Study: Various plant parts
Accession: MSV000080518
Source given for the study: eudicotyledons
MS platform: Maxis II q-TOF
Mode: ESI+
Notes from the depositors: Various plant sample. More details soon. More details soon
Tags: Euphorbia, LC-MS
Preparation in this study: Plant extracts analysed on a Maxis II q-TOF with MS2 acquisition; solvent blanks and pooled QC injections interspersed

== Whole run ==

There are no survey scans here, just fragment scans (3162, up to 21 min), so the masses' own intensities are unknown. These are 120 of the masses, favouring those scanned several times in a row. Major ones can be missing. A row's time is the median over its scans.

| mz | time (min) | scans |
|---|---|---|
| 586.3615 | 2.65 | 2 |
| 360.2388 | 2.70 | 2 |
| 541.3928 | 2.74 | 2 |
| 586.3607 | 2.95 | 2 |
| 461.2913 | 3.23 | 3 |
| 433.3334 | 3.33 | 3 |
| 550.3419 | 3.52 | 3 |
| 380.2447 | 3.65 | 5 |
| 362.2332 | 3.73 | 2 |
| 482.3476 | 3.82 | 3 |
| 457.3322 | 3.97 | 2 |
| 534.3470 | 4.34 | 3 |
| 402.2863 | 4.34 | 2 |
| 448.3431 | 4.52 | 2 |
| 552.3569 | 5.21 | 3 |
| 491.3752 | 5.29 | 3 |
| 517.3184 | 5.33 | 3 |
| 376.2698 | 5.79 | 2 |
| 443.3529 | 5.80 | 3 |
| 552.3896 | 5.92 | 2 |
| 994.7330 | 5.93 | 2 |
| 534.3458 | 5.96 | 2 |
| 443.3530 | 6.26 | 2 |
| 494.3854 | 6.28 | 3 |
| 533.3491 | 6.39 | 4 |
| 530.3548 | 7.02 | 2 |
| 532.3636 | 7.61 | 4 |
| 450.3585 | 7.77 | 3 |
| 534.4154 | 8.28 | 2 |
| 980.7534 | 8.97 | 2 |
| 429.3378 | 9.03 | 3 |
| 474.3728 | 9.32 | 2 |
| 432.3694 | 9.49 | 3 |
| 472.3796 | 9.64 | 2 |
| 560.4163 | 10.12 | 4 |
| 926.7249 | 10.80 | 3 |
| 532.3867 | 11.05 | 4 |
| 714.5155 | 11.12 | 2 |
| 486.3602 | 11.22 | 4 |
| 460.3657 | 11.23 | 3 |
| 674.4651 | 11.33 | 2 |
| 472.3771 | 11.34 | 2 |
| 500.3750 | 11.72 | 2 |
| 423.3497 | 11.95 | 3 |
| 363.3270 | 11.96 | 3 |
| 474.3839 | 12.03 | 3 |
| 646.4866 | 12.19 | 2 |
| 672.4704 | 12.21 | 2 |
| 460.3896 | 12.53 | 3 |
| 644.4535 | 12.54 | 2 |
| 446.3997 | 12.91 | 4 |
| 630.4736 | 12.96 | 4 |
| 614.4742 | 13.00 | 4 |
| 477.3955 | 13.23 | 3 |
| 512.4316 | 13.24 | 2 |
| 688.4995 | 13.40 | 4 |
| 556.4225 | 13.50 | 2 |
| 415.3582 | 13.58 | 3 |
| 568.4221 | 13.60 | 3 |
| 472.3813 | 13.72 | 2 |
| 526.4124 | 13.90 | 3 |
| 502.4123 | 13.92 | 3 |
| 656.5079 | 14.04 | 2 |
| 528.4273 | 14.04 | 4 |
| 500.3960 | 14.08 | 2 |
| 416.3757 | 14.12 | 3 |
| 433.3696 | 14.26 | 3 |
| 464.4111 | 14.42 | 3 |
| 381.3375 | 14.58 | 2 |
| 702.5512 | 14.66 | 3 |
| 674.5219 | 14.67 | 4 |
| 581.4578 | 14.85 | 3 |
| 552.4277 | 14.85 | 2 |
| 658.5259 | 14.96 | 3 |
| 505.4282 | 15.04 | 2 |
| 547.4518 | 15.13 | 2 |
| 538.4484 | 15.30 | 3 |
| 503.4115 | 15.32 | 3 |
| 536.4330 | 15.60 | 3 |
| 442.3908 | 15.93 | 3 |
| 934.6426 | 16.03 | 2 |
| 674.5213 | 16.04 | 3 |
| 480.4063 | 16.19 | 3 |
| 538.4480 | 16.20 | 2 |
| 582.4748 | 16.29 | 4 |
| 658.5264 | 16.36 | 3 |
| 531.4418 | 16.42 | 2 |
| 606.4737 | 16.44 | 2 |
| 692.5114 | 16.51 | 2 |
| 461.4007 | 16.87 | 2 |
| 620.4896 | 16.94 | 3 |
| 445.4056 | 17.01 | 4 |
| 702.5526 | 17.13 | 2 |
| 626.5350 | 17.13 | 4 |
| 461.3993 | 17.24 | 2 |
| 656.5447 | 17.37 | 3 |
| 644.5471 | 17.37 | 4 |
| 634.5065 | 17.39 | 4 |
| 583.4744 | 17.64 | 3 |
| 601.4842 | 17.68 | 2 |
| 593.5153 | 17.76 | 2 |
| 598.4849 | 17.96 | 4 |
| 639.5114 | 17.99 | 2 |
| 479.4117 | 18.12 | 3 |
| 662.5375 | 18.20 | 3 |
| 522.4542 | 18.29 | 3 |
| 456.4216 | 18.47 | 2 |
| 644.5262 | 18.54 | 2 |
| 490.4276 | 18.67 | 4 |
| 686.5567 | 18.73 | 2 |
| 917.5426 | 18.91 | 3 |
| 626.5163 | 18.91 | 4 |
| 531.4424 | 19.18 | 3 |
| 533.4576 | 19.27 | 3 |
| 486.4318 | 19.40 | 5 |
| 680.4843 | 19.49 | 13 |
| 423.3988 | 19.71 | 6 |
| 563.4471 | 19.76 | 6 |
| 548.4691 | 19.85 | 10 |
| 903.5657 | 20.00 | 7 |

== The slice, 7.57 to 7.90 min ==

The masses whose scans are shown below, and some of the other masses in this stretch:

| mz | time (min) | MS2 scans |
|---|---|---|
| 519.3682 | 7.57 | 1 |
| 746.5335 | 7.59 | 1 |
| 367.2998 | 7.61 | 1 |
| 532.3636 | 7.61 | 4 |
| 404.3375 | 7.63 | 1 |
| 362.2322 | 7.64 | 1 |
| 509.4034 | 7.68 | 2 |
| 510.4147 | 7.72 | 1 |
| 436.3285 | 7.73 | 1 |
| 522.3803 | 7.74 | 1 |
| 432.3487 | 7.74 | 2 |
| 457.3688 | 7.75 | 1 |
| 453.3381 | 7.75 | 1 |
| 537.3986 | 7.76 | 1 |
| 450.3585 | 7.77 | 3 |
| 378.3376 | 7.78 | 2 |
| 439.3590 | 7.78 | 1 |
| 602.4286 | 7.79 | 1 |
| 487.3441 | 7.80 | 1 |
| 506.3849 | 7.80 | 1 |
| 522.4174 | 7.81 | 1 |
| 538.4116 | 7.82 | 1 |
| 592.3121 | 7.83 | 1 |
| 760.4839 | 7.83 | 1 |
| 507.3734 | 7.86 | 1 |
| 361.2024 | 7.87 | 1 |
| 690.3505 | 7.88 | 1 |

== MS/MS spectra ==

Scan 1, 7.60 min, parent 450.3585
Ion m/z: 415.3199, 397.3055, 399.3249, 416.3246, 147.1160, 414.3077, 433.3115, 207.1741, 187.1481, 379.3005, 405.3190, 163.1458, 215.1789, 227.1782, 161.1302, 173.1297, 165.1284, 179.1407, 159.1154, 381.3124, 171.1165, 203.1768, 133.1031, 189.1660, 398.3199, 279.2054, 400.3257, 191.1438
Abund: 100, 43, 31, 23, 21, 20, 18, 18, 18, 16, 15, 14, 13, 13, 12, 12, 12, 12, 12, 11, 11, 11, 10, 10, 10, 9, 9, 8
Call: The ion is C27H48NO4+. This scan alone may not settle the call.

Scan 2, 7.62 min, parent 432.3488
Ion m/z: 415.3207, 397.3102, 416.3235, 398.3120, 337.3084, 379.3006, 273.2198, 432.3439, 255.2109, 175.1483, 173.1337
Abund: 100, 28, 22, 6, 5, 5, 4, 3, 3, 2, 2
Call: The ion is C27H46NO3+. Likely class: Steroids and steroid derivatives.
Peak assignments: 432.3439 C27H46NO3+ (precursor); 415.3207 C27H43O3+; 397.3102 C27H41O2+; 379.3006 C27H39O+

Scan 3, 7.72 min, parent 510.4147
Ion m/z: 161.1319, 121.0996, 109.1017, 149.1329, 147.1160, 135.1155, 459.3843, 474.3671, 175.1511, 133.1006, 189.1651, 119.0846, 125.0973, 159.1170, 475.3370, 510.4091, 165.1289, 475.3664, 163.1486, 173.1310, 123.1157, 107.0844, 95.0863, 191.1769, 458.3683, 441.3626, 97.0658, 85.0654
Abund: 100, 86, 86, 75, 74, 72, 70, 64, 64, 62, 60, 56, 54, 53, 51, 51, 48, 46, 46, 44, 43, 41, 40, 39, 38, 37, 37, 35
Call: Fragments with one fitting formula: 165.1289 C11H17O+, 125.0973 C8H13O+, 109.1017 C8H13+, 97.0658 C6H9O+, 95.0863 C7H11+, 85.0654 C5H9O+. No formula scored well. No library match.

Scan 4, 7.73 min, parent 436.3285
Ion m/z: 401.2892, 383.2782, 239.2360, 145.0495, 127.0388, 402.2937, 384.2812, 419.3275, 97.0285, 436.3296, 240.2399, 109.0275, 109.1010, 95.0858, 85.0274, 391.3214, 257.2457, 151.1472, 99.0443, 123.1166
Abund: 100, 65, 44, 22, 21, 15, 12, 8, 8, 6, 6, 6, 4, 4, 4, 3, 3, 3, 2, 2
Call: Likely formula C22H42O7 ([M+NH4]+, ion C22H46NO7+).
Structure candidates for C22H42O7 [M+NH4]+, most likely first: CCCCCCCCCCCCCCCC(=O)OCC1OC(O)C(O)C(O)C1O (15%); other (85%)
Peak assignments: 436.3296 C22H46NO7+ (precursor); 401.2892 C22H41O6+; 383.2782 C22H39O5+; 145.0495 C6H9O4+; 127.0388 C6H7O3+; 97.0285 C5H5O2+

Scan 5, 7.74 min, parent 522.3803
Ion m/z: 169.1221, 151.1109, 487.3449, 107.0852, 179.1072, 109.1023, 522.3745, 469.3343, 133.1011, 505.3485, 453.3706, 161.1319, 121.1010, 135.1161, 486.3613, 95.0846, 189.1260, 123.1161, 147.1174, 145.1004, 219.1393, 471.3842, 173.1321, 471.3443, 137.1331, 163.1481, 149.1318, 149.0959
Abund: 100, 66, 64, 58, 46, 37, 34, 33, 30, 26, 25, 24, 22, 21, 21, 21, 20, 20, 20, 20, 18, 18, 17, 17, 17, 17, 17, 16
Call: The ion is C30H52NO6+.
Peak assignments: 487.3449 C30H47O5+; 486.3613 C30H48NO4+; 469.3343 C30H45O4+; 219.1393 C14H19O2+; 179.1072 C11H15O2+; 173.1321 C13H17+; 169.1221 C10H17O2+; 149.0959 C10H13O+; 137.1331 C10H17+; 109.1023 C8H13+; 107.0852 C8H11+

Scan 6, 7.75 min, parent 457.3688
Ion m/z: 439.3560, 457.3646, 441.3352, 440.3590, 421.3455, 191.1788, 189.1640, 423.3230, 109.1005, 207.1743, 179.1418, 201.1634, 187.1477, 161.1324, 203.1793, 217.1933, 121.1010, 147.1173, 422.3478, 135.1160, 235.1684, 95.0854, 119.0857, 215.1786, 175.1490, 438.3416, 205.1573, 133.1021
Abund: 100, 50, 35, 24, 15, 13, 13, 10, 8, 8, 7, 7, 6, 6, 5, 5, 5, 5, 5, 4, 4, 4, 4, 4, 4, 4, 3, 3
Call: The ion is C30H49O3+.
Peak assignments: 457.3646 C30H49O3+ (precursor); 441.3352 C29H45O3+; 439.3560 C30H47O2+; 421.3455 C30H45O+; 207.1743 C14H23O+; 203.1793 C15H23+; 201.1634 C15H21+; 189.1640 C14H21+; 187.1477 C14H19+; 119.0857 C9H11+; 95.0854 C7H11+

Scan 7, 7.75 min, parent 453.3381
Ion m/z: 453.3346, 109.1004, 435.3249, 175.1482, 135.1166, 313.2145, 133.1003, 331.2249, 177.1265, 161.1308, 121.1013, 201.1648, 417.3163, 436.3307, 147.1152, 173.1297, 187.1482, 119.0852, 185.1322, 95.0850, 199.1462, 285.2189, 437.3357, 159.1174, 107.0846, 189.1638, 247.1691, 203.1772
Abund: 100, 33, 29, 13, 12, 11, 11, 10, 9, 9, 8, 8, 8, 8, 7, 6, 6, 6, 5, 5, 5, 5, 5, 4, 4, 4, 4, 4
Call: The ion is C30H45O3+.

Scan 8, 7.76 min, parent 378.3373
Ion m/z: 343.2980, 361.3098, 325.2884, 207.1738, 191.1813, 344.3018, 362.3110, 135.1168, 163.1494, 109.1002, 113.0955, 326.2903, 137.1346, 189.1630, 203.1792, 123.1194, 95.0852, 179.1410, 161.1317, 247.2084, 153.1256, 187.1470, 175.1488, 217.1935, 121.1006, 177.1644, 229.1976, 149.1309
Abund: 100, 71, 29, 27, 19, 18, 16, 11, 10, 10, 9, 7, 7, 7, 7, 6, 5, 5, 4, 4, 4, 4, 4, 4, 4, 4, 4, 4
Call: Mass differences fit NH3 to 361.3098. Fragments with one fitting formula: 95.0852 C7H11+. No formula scored well. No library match.

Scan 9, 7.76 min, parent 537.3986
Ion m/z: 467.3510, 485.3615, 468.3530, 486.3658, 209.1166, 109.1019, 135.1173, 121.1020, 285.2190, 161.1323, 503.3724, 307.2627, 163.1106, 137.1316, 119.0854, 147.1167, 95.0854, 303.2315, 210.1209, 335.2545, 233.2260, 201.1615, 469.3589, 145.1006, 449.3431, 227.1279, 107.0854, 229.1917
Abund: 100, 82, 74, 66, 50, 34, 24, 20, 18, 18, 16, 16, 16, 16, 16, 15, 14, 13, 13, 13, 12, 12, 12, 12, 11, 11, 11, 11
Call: Fragments with one fitting formula: 119.0854 C9H11+, 109.1019 C8H13+, 107.0854 C8H11+, 95.0854 C7H11+. No formula scored well. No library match.

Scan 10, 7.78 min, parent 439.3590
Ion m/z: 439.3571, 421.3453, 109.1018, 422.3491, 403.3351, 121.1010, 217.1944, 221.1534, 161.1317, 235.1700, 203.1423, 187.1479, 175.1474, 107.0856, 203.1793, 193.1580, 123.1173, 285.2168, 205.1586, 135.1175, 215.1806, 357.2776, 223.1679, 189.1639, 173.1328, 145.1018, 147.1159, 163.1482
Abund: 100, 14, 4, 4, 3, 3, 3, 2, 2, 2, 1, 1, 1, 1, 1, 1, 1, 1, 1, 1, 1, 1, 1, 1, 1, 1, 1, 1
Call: The ion is C30H47O2+. Likely class: Prenol lipids.
Peak assignments: 439.3571 C30H47O2+ (precursor); 421.3453 C30H45O+; 403.3351 C30H43+; 235.1700 C15H23O2+; 221.1534 C14H21O2+; 215.1806 C16H23+; 205.1586 C14H21O+; 203.1793 C15H23+; 189.1639 C14H21+; 187.1479 C14H19+; 173.1328 C13H17+; 145.1018 C11H13+; 109.1018 C8H13+; 107.0856 C8H11+

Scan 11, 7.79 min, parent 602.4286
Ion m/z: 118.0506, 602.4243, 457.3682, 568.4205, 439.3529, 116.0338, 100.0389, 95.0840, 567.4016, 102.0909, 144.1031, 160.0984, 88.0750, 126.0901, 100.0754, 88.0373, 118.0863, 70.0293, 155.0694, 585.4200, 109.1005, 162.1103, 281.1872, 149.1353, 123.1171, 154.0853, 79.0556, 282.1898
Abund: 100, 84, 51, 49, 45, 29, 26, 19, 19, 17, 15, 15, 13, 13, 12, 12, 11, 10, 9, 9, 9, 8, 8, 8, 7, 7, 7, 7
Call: Fragments with one fitting formula: 160.0984 C7H14NO3+, 144.1031 C7H14NO2+, 118.0863 C5H12NO2+, 118.0506 C4H8NO3+, 116.0338 C4H6NO3+, 88.0750 C4H10NO+, 79.0556 C6H7+, 70.0293 C3H4NO+. No formula scored well. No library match.

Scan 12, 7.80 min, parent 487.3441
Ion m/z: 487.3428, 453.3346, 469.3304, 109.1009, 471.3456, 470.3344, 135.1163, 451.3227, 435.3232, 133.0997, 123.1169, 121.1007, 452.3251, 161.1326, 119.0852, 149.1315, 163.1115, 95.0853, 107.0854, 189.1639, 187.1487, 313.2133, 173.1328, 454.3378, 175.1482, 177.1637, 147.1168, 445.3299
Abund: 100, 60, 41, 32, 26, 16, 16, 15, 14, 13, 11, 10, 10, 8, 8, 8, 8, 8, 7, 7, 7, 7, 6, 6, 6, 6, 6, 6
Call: The ion is C30H47O5+.

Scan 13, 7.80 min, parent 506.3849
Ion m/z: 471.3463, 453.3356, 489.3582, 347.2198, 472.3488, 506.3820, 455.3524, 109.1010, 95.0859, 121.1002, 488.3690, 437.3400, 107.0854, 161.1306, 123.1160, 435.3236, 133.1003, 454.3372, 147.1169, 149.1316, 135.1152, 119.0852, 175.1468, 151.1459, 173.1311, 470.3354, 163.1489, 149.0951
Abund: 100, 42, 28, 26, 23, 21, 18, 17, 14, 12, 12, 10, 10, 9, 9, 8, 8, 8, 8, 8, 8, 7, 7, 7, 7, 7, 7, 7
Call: Tentative composition C30H52NO5+. This scan alone may not settle the call.
Peak assignments: 506.3820 C30H52NO5+ (precursor); 489.3582 C30H49O5+; 471.3463 C30H47O4+; 453.3356 C30H45O3+; 119.0852 C9H11+; 109.1010 C8H13+; 107.0854 C8H11+; 95.0859 C7H11+

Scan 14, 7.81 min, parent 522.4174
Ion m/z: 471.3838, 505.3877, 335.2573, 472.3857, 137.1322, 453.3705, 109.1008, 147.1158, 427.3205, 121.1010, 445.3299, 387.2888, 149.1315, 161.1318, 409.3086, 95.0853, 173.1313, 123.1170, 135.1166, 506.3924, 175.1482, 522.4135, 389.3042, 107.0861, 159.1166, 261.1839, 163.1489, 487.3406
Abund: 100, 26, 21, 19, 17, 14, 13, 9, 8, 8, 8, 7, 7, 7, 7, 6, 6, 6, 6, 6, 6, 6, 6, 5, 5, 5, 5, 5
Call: Tentative composition C31H56NO5+.

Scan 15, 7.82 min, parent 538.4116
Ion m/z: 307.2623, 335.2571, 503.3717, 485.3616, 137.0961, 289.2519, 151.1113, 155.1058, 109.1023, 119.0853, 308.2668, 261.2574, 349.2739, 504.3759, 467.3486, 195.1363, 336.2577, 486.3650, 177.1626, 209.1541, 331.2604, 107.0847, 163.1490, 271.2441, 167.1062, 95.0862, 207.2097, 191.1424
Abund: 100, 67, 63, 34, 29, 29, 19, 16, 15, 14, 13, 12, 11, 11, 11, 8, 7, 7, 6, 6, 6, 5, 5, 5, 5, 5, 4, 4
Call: Tentative composition C31H56NO6+.
Peak assignments: 503.3717 C31H51O5+; 485.3616 C31H49O4+; 349.2739 C22H37O3+; 307.2623 C20H35O2+; 289.2519 C20H33O+; 271.2441 C20H31+; 261.2574 C19H33+; 209.1541 C13H21O2+; 167.1062 C10H15O2+; 151.1113 C10H15O+; 137.0961 C9H13O+; 119.0853 C9H11+; 109.1023 C8H13+; 95.0862 C7H11+

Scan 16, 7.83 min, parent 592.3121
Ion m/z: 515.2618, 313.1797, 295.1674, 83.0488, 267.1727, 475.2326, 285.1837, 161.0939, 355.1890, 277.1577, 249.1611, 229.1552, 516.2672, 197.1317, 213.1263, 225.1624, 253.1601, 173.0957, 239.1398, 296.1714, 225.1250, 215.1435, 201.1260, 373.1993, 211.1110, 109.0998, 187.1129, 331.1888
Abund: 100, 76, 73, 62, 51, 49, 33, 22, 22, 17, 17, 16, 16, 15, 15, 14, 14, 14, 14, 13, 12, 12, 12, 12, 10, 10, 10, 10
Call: Likely formula C31H42O10 ([M+NH4]+, ion C31H46NO10+).

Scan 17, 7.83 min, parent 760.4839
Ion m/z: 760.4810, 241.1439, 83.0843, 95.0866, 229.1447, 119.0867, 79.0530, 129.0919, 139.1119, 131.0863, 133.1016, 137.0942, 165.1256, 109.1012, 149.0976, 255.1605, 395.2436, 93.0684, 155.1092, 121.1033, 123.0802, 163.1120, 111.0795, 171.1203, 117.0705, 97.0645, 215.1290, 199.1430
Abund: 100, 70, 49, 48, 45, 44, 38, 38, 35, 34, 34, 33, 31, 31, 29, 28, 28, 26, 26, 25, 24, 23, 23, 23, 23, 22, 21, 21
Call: Fragments with one fitting formula: 149.0976 C10H13O+, 131.0863 C10H11+, 129.0919 C7H13O2+, 119.0867 C9H11+, 117.0705 C9H9+, 109.1012 C8H13+, 95.0866 C7H11+. No formula scored well. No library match.

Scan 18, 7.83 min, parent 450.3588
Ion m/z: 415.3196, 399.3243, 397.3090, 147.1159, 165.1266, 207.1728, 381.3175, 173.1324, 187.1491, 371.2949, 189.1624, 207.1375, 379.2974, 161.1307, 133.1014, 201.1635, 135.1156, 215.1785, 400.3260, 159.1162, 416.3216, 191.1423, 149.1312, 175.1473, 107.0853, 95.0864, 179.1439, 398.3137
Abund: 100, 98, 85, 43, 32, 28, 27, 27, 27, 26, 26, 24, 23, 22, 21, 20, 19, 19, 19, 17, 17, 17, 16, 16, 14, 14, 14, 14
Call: Tentative composition C27H48NO4+. This scan alone may not settle the call.

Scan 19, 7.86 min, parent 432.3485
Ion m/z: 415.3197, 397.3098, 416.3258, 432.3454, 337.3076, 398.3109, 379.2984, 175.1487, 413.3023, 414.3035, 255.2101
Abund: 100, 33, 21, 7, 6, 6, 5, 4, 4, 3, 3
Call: Likely formula C27H42O3 ([M+NH4]+, ion C27H46NO3+).
Peak assignments: 432.3454 C27H46NO3+ (precursor); 415.3197 C27H43O3+; 397.3098 C27H41O2+

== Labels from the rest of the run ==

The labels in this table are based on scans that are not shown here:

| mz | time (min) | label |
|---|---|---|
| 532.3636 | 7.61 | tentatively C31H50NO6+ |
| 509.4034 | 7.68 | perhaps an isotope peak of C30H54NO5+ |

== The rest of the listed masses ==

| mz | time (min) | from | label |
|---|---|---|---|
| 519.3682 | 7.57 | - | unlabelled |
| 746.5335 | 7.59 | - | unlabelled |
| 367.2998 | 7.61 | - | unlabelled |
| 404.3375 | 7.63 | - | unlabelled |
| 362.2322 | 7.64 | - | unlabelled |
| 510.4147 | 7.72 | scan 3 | unlabelled |
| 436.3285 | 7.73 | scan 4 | probably C22H42O7 [M+NH4]+ |
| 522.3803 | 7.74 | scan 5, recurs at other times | C30H52NO6+ (perhaps background, or a peak's tail) |
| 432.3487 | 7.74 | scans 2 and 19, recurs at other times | probably C27H42O3 [M+NH4]+ (perhaps background, or a peak's tail) |
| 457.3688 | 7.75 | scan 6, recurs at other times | C30H49O3+ (perhaps background, or a peak's tail) |
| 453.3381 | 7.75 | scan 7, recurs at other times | probably C30H45O3+ (perhaps background, or a peak's tail) |
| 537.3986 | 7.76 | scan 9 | unlabelled |
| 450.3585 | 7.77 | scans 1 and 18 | probably C27H48NO4+ |
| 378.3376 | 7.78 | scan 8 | unlabelled |
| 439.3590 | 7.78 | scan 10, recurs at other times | C30H47O2+ (perhaps background, or a peak's tail) |
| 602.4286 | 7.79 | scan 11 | unlabelled |
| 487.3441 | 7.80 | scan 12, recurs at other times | probably C30H47O5+ (perhaps background, or a peak's tail) |
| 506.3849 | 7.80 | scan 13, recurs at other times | tentatively C30H52NO5+ (perhaps background, or a peak's tail) |
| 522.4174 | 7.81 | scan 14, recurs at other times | tentatively C31H56NO5+ (perhaps background, or a peak's tail) |
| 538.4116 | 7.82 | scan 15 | tentatively C31H56NO6+ |
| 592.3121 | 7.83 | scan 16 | probably C31H42O10 [M+NH4]+ |
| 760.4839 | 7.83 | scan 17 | unlabelled |
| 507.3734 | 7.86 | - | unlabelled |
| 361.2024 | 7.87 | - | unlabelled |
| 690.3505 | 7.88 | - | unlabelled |